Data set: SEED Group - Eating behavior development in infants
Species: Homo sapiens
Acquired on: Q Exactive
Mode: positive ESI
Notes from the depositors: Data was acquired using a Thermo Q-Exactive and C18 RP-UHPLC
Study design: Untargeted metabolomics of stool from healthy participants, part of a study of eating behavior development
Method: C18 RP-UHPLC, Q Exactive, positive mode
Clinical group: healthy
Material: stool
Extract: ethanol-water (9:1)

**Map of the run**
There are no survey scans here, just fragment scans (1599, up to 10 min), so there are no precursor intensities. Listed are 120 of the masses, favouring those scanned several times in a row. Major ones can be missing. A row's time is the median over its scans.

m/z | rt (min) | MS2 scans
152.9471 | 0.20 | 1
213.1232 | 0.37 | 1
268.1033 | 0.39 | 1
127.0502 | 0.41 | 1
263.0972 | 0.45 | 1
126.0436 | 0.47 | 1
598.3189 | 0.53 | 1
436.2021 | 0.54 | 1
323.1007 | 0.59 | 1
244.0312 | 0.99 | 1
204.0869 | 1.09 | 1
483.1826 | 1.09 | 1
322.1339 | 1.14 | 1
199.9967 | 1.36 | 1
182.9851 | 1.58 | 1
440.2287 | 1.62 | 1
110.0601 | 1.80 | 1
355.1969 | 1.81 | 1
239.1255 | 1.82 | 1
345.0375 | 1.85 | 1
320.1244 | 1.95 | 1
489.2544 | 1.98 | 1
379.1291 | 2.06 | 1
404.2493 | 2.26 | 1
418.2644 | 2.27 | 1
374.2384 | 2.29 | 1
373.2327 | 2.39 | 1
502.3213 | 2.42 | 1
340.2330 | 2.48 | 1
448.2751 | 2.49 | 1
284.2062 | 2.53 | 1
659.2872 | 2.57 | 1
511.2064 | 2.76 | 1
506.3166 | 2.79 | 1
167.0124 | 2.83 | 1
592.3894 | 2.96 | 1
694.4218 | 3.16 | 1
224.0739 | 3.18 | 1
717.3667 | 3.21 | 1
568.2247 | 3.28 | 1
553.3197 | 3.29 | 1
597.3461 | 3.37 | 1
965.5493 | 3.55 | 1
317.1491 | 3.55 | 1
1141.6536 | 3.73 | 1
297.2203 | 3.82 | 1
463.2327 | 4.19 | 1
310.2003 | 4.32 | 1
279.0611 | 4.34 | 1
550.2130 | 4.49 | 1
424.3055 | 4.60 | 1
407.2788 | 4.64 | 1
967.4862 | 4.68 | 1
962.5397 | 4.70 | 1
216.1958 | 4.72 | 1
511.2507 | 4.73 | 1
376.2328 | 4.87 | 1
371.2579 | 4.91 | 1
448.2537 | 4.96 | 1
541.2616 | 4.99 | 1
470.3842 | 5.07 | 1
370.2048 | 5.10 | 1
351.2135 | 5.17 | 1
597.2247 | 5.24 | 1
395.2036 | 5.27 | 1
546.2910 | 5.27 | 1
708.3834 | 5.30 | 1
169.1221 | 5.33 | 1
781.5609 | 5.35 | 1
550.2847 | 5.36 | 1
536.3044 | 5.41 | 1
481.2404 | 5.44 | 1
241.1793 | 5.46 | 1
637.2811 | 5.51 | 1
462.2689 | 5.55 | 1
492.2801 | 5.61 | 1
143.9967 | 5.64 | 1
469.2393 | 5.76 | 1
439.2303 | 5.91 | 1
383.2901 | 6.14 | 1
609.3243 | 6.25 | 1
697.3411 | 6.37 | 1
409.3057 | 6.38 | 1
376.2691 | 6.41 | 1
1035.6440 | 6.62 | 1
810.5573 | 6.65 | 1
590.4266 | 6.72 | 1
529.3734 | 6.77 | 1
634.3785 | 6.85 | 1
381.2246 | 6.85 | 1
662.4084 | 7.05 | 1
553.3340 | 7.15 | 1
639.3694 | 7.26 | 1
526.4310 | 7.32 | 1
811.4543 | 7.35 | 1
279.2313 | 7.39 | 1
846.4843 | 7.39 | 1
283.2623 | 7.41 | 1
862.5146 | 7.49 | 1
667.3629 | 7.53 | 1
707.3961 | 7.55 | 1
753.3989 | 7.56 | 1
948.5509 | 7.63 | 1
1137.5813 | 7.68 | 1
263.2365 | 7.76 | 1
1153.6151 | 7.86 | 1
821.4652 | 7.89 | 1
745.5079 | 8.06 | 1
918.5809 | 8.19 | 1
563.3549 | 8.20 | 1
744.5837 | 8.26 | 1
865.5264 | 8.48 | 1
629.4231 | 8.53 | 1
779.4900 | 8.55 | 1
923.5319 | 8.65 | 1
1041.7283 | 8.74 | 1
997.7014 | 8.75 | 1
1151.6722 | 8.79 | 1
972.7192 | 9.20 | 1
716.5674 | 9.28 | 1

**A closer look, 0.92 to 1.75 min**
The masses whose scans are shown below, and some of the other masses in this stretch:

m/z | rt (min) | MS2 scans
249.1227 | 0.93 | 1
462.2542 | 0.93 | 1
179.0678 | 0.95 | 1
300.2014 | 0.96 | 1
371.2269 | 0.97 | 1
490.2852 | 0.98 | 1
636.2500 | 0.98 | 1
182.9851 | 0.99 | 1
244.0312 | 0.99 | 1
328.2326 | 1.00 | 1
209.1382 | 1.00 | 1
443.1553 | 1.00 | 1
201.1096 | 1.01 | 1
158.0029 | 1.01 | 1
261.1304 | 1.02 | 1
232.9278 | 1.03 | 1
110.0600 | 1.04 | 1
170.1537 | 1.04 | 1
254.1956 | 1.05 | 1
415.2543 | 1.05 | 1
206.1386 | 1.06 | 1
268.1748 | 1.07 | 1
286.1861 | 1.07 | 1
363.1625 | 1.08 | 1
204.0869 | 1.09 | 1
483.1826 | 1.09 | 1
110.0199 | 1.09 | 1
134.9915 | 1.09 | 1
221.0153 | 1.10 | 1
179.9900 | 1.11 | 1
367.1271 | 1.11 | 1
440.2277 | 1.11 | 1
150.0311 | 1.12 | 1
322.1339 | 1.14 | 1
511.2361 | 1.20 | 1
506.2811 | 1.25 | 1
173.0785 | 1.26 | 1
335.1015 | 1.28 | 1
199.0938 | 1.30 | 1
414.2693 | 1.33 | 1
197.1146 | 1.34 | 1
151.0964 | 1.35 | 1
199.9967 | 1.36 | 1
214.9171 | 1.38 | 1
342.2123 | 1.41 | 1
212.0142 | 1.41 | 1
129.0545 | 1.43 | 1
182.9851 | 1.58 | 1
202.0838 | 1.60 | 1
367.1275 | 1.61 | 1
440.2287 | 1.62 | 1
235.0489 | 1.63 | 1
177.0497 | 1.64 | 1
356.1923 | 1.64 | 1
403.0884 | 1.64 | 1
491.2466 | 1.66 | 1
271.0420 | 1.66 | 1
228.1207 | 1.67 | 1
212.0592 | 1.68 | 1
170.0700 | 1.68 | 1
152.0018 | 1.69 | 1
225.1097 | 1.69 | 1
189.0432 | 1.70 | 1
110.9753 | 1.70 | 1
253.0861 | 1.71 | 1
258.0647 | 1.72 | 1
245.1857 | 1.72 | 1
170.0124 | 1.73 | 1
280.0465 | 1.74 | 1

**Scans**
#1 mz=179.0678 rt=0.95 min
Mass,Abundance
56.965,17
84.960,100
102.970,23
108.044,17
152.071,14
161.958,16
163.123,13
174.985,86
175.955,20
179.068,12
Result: Tentative composition C8H12NaO3+. Another ion of the same compound would help confirm this. Some main peaks are unassigned, so the spectrum may be mixed.

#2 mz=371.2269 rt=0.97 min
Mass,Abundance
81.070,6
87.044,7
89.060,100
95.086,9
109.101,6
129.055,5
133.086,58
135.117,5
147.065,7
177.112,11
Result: [M+H]+ of C16H34O9, probably Octaethylene glycol, OCCOCCOCCOCCOCCOCCOCCOCCO. Likely class: Organooxygen compounds.
Assigned peaks:
  177.112 = C8H17O4+ from *CCOCCOCCOCCO
  147.065 = C6H11O4+
  135.117 = C10H15+
  129.055 = C6H9O3+
  109.101 = C8H13+
  95.086 = C7H11+
  89.060 = C4H9O2+ from *CCOCCO
  87.044 = C4H7O2+
  81.070 = C6H9+
Candidates for C16H34O9 [M+H]+, with the chance of each:
  Octaethylene glycol, OCCOCCOCCOCCOCCOCCOCCOCCO 0.87
  other 0.13

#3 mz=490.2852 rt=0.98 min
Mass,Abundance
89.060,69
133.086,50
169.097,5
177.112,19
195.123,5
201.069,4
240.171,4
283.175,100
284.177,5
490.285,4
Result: Tentative composition C20H44NO12+. This spectrum alone may not be enough to confirm it.
Assigned peaks:
  490.285 = C20H44NO12+ (precursor)
  283.175 = C12H27O7+
  195.123 = C8H19O5+
  177.112 = C8H17O4+
  89.060 = C4H9O2+

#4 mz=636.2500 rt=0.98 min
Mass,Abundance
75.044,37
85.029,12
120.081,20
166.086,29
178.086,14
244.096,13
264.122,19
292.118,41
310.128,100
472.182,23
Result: Ion C27H42NO16+, likely [M+H]+ of C27H41NO16; structure open. Likely class: Organooxygen compounds.
Assigned peaks:
  472.182 = C21H30NO11+
  310.128 = C15H20NO6+
  292.118 = C15H18NO5+
  264.122 = C14H18NO4+
  244.096 = C14H14NO3+
  178.086 = C10H12NO2+
  166.086 = C9H12NO2+
  120.081 = C8H10N+
  85.029 = C4H5O2+
  75.044 = C3H7O2+

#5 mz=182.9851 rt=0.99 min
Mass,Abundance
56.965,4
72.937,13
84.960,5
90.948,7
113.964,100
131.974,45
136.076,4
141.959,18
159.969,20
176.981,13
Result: Reads as inorganic or metal-containing ion.

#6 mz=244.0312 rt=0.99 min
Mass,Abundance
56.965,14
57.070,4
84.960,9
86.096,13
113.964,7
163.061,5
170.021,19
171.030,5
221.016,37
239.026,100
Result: Reads as calcium adduct ion (CaC8H14NO3S+).

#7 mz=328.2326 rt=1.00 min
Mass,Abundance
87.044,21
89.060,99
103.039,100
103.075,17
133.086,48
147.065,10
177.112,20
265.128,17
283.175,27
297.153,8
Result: Ion C14H34NO7+, likely [M+NH4]+ of C14H30O7; structure open. Likely class: Organooxygen compounds.
Assigned peaks:
  283.175 = C12H27O7+
  177.112 = C8H17O4+
  147.065 = C6H11O4+
  103.075 = C5H11O2+
  103.039 = C4H7O3+
  89.060 = C4H9O2+
  87.044 = C4H7O2+

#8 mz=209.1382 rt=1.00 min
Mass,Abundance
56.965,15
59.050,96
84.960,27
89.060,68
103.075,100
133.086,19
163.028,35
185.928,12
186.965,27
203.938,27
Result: Ion C9H21O5+, likely [M+H]+ of C9H20O5; structure open.
Assigned peaks:
  103.075 = C5H11O2+
  89.060 = C4H9O2+
  59.050 = C3H7O+
Candidates for C9H20O5 [M+H]+, with the chance of each:
  COCCOCCOCCOCCO 0.46
  other 0.54

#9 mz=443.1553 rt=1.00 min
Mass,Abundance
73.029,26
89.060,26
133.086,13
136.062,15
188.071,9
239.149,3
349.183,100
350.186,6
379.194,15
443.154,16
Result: Tentative composition C19H24N4NaO7+. Another ion of the same compound would help confirm this. Some main peaks are unassigned, so the spectrum may be mixed.

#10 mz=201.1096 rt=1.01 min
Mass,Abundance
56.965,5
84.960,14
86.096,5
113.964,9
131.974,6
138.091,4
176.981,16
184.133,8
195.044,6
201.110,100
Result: No annotation.

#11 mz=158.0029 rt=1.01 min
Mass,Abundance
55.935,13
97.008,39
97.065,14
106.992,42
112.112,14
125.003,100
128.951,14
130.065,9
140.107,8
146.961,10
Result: Not annotated.

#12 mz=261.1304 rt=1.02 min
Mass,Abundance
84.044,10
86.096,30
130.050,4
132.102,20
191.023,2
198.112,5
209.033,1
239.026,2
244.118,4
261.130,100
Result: Low-mass fragments fit 132.102 C6H14NO2+, 86.096 C5H12N+, 84.044 C4H6NO+.

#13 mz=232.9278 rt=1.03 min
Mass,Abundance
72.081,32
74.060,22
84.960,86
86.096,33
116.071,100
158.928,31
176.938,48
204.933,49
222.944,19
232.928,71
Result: Losses from the precursor: CO to 204.933, C2H2O3 to 158.928.

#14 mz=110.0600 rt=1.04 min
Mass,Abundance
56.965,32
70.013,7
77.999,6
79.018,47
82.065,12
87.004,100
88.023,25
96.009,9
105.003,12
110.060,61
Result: Tentative composition C6H8NO+. This scan alone may not settle the call. Some main peaks are unassigned, so the spectrum may be mixed.

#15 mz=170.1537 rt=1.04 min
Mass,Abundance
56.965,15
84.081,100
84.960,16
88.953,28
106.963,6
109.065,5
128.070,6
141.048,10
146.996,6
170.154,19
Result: Ion C10H20NO+, likely [M+H]+ of C10H19NO; structure open.
Assigned peaks:
  170.154 = C10H20NO+ (precursor)
  84.081 = C5H10N+

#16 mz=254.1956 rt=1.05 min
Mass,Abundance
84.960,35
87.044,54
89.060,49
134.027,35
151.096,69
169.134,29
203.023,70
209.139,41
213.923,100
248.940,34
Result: Tentative composition C11H28NO5+. This scan alone may not settle the call. Some main peaks are unassigned, so the spectrum may be mixed.

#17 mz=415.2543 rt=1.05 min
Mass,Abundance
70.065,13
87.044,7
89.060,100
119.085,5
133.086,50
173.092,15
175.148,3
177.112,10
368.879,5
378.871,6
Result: Low-mass fragments fit 173.092 C7H13N2O3+, 89.060 C4H9O2+, 87.044 C4H7O2+, 70.065 C4H8N+. Tentative formulas, best first: C19H35N4O6+ 0.20.

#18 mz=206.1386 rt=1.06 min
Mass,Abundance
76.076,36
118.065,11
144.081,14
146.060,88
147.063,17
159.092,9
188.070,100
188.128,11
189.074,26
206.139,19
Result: Composition C9H20NO4+; not identified further. Some main peaks are unassigned, so the spectrum may be mixed.

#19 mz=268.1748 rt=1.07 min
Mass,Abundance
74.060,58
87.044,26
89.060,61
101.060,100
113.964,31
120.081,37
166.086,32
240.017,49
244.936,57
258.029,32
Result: Tentative composition C11H26NO6+. This spectrum alone may not be enough to confirm it.
Assigned peaks:
  166.086 = C9H12NO2+
  101.060 = C5H9O2+
  89.060 = C4H9O2+
  87.044 = C4H7O2+

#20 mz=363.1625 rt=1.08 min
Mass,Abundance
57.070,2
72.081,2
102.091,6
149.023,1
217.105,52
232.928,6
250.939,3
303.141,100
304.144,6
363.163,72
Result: Ion C14H28NaO9+, likely [M+Na]+ of C14H28O9; structure open.
Assigned peaks:
  363.163 = C14H28NaO9+ (precursor)
  303.141 = C12H24NaO7+
  217.105 = C8H18NaO5+
Candidates for C14H28O9 [M+Na]+, with the chance of each:
  CC1OC(OCCOCCOCCOCCO)C(O)C(O)C1O (in silico) 0.14
  other 0.86

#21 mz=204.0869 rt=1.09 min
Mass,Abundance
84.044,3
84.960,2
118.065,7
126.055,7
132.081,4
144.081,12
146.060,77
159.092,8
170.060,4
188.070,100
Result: Tentative composition C8H14NO5+. This scan alone may not settle the call. Some main peaks are unassigned, so the spectrum may be mixed.

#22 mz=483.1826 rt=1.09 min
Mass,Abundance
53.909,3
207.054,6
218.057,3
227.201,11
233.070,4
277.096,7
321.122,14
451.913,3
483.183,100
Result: Tentative composition C18H36KO12+. Another ion of the same compound would help confirm this.

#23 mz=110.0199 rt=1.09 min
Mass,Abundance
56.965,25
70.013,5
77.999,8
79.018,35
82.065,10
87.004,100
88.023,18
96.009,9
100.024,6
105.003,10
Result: Reads as inorganic or metal-containing ion. This scan alone may not settle the call.

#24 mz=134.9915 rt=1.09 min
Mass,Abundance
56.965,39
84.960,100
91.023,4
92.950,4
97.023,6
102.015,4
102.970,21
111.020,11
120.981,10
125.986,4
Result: Reads as inorganic or metal-containing ion. This scan alone may not settle the call.

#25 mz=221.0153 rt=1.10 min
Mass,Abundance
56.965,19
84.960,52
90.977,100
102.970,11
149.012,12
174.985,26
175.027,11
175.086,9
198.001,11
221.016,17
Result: Reads as calcium adduct ion (CaC6H13O4S+).

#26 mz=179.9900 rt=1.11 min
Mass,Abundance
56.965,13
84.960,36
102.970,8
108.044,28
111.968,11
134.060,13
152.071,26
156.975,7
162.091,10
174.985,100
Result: No annotation.

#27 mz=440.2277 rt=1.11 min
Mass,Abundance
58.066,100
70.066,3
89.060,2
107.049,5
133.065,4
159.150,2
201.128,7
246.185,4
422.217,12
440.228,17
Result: Composition C22H34NO8+; not identified further. Likely class: Organooxygen compounds.
Assigned peaks:
  440.228 = C22H34NO8+ (precursor)
  422.217 = C22H32NO7+
  201.128 = C14H17O+
  107.049 = C7H7O+
  58.066 = C3H8N+

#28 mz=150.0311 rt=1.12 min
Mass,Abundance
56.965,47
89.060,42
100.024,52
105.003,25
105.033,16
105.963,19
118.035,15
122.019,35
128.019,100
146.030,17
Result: Low-mass fragments fit 89.060 C4H9O2+.

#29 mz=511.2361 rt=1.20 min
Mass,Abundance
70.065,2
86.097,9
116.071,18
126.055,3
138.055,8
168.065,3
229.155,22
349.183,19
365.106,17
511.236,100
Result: Losses from the precursor: C6H10O5 to 349.183. Low-mass fragments fit 138.055 C7H8NO2+, 116.071 C5H10NO2+, 86.097 C5H12N+, 70.065 C4H8N+.

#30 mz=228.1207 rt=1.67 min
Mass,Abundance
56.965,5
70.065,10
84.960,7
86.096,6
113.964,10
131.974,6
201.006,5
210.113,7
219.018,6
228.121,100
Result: Composition C9H19NNaO4+; not identified further. Another ion of the same compound would help confirm this.

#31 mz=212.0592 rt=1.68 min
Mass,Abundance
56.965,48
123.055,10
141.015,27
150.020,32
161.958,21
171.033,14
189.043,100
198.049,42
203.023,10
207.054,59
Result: Low-mass fragments fit 123.055 C6H7N2O+.

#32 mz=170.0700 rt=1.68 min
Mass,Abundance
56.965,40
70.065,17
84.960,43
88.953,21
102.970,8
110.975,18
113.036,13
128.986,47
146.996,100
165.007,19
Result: Not annotated.

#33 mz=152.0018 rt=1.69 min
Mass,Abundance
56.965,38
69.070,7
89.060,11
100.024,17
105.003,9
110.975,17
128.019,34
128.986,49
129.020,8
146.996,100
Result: Reads as metal adduct ion.

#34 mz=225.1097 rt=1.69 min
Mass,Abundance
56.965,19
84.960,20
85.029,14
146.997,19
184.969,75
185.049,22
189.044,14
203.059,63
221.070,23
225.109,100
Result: Tentative composition C10H18NaO4+. This spectrum alone may not be enough to confirm it. Some main peaks are unassigned, so the spectrum may be mixed.

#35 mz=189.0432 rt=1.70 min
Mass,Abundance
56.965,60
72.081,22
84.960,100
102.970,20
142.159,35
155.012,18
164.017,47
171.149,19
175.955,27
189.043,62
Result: Reads as calcium adduct ion (CaC6H13O4+).

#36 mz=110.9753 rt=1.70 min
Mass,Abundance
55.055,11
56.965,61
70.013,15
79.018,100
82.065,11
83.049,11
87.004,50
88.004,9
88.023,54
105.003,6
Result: Unassigned.

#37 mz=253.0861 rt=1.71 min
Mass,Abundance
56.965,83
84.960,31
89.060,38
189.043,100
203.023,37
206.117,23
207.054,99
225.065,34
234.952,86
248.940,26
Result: Low-mass fragments fit 89.060 C4H9O2+.

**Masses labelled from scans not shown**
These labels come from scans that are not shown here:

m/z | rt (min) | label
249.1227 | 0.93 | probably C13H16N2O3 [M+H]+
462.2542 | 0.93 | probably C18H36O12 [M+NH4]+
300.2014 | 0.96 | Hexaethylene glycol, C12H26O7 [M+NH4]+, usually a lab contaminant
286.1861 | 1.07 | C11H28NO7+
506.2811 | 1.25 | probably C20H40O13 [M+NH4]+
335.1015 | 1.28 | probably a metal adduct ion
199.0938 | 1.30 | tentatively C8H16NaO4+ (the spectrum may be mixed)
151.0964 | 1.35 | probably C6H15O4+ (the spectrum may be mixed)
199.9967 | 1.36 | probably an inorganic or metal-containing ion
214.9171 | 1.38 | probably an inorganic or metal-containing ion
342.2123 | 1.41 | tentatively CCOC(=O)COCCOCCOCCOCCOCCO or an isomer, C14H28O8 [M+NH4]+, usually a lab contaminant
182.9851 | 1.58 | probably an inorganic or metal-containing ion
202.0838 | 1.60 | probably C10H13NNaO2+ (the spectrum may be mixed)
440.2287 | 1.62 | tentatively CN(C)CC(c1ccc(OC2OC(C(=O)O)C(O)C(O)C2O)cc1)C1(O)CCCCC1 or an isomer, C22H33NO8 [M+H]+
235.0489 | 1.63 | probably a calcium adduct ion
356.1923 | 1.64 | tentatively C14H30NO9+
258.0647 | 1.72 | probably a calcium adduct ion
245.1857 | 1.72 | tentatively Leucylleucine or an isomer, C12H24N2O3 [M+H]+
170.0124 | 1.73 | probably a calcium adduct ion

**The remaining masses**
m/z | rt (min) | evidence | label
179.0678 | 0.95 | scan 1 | tentatively C8H12NaO3+ (the spectrum may be mixed)
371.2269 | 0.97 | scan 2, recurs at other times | likely Octaethylene glycol, C16H34O9 [M+H]+, usually a lab contaminant (perhaps background, or a peak's tail)
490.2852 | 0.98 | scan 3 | tentatively C20H44NO12+
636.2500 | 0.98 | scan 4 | probably C27H41NO16 [M+H]+
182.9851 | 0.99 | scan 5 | probably an inorganic or metal-containing ion
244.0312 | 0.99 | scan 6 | probably a calcium adduct ion
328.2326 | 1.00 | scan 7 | probably C14H30O7 [M+NH4]+
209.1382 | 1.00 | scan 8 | probably C9H20O5 [M+H]+
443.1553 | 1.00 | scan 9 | tentatively C19H24N4NaO7+ (the spectrum may be mixed)
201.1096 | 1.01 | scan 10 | unlabelled
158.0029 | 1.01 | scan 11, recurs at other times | unlabelled (perhaps background, or a peak's tail)
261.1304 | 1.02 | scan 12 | unlabelled
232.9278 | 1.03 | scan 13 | unlabelled
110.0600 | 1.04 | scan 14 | tentatively C6H8NO+ (the spectrum may be mixed)
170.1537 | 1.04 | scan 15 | probably C10H19NO [M+H]+
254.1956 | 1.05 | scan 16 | tentatively C11H28NO5+ (the spectrum may be mixed)
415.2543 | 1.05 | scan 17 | unlabelled
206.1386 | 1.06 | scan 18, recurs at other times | probably C9H20NO4+ (the spectrum may be mixed) (perhaps background, or a peak's tail)
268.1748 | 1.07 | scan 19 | tentatively C11H26NO6+
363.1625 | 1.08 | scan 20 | probably C14H28O9 [M+Na]+
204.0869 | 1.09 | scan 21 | tentatively C8H14NO5+ (the spectrum may be mixed)
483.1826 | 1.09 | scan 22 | tentatively C18H36KO12+
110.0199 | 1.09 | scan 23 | probably an inorganic or metal-containing ion
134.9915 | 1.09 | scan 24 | probably an inorganic or metal-containing ion
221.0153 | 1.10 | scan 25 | probably a calcium adduct ion
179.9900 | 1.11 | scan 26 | unlabelled
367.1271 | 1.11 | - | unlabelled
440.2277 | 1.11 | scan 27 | C22H34NO8+
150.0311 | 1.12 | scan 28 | unlabelled
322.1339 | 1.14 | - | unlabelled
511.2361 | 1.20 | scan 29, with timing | probably [M+Na]+ of the molecule that gives 506.2811 (C20H40O13)
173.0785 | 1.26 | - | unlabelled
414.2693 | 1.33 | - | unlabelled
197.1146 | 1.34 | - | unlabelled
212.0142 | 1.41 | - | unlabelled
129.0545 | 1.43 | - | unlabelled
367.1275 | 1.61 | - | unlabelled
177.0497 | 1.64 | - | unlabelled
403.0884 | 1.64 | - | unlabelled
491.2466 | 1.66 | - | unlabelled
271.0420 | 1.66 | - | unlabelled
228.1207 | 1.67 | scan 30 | probably C9H19NNaO4+
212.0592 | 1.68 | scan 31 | unlabelled
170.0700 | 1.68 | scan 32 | unlabelled
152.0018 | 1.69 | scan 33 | probably a metal adduct ion
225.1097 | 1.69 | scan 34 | tentatively C10H18NaO4+ (the spectrum may be mixed)
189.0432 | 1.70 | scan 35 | probably a calcium adduct ion
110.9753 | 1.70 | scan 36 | unlabelled
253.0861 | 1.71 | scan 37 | unlabelled
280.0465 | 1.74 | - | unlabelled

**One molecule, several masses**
- At 1.25 min, 2 masses probably come from one molecule, C20H40O13: 506.2811 [M+NH4]+ and 511.2361 [M+Na]+.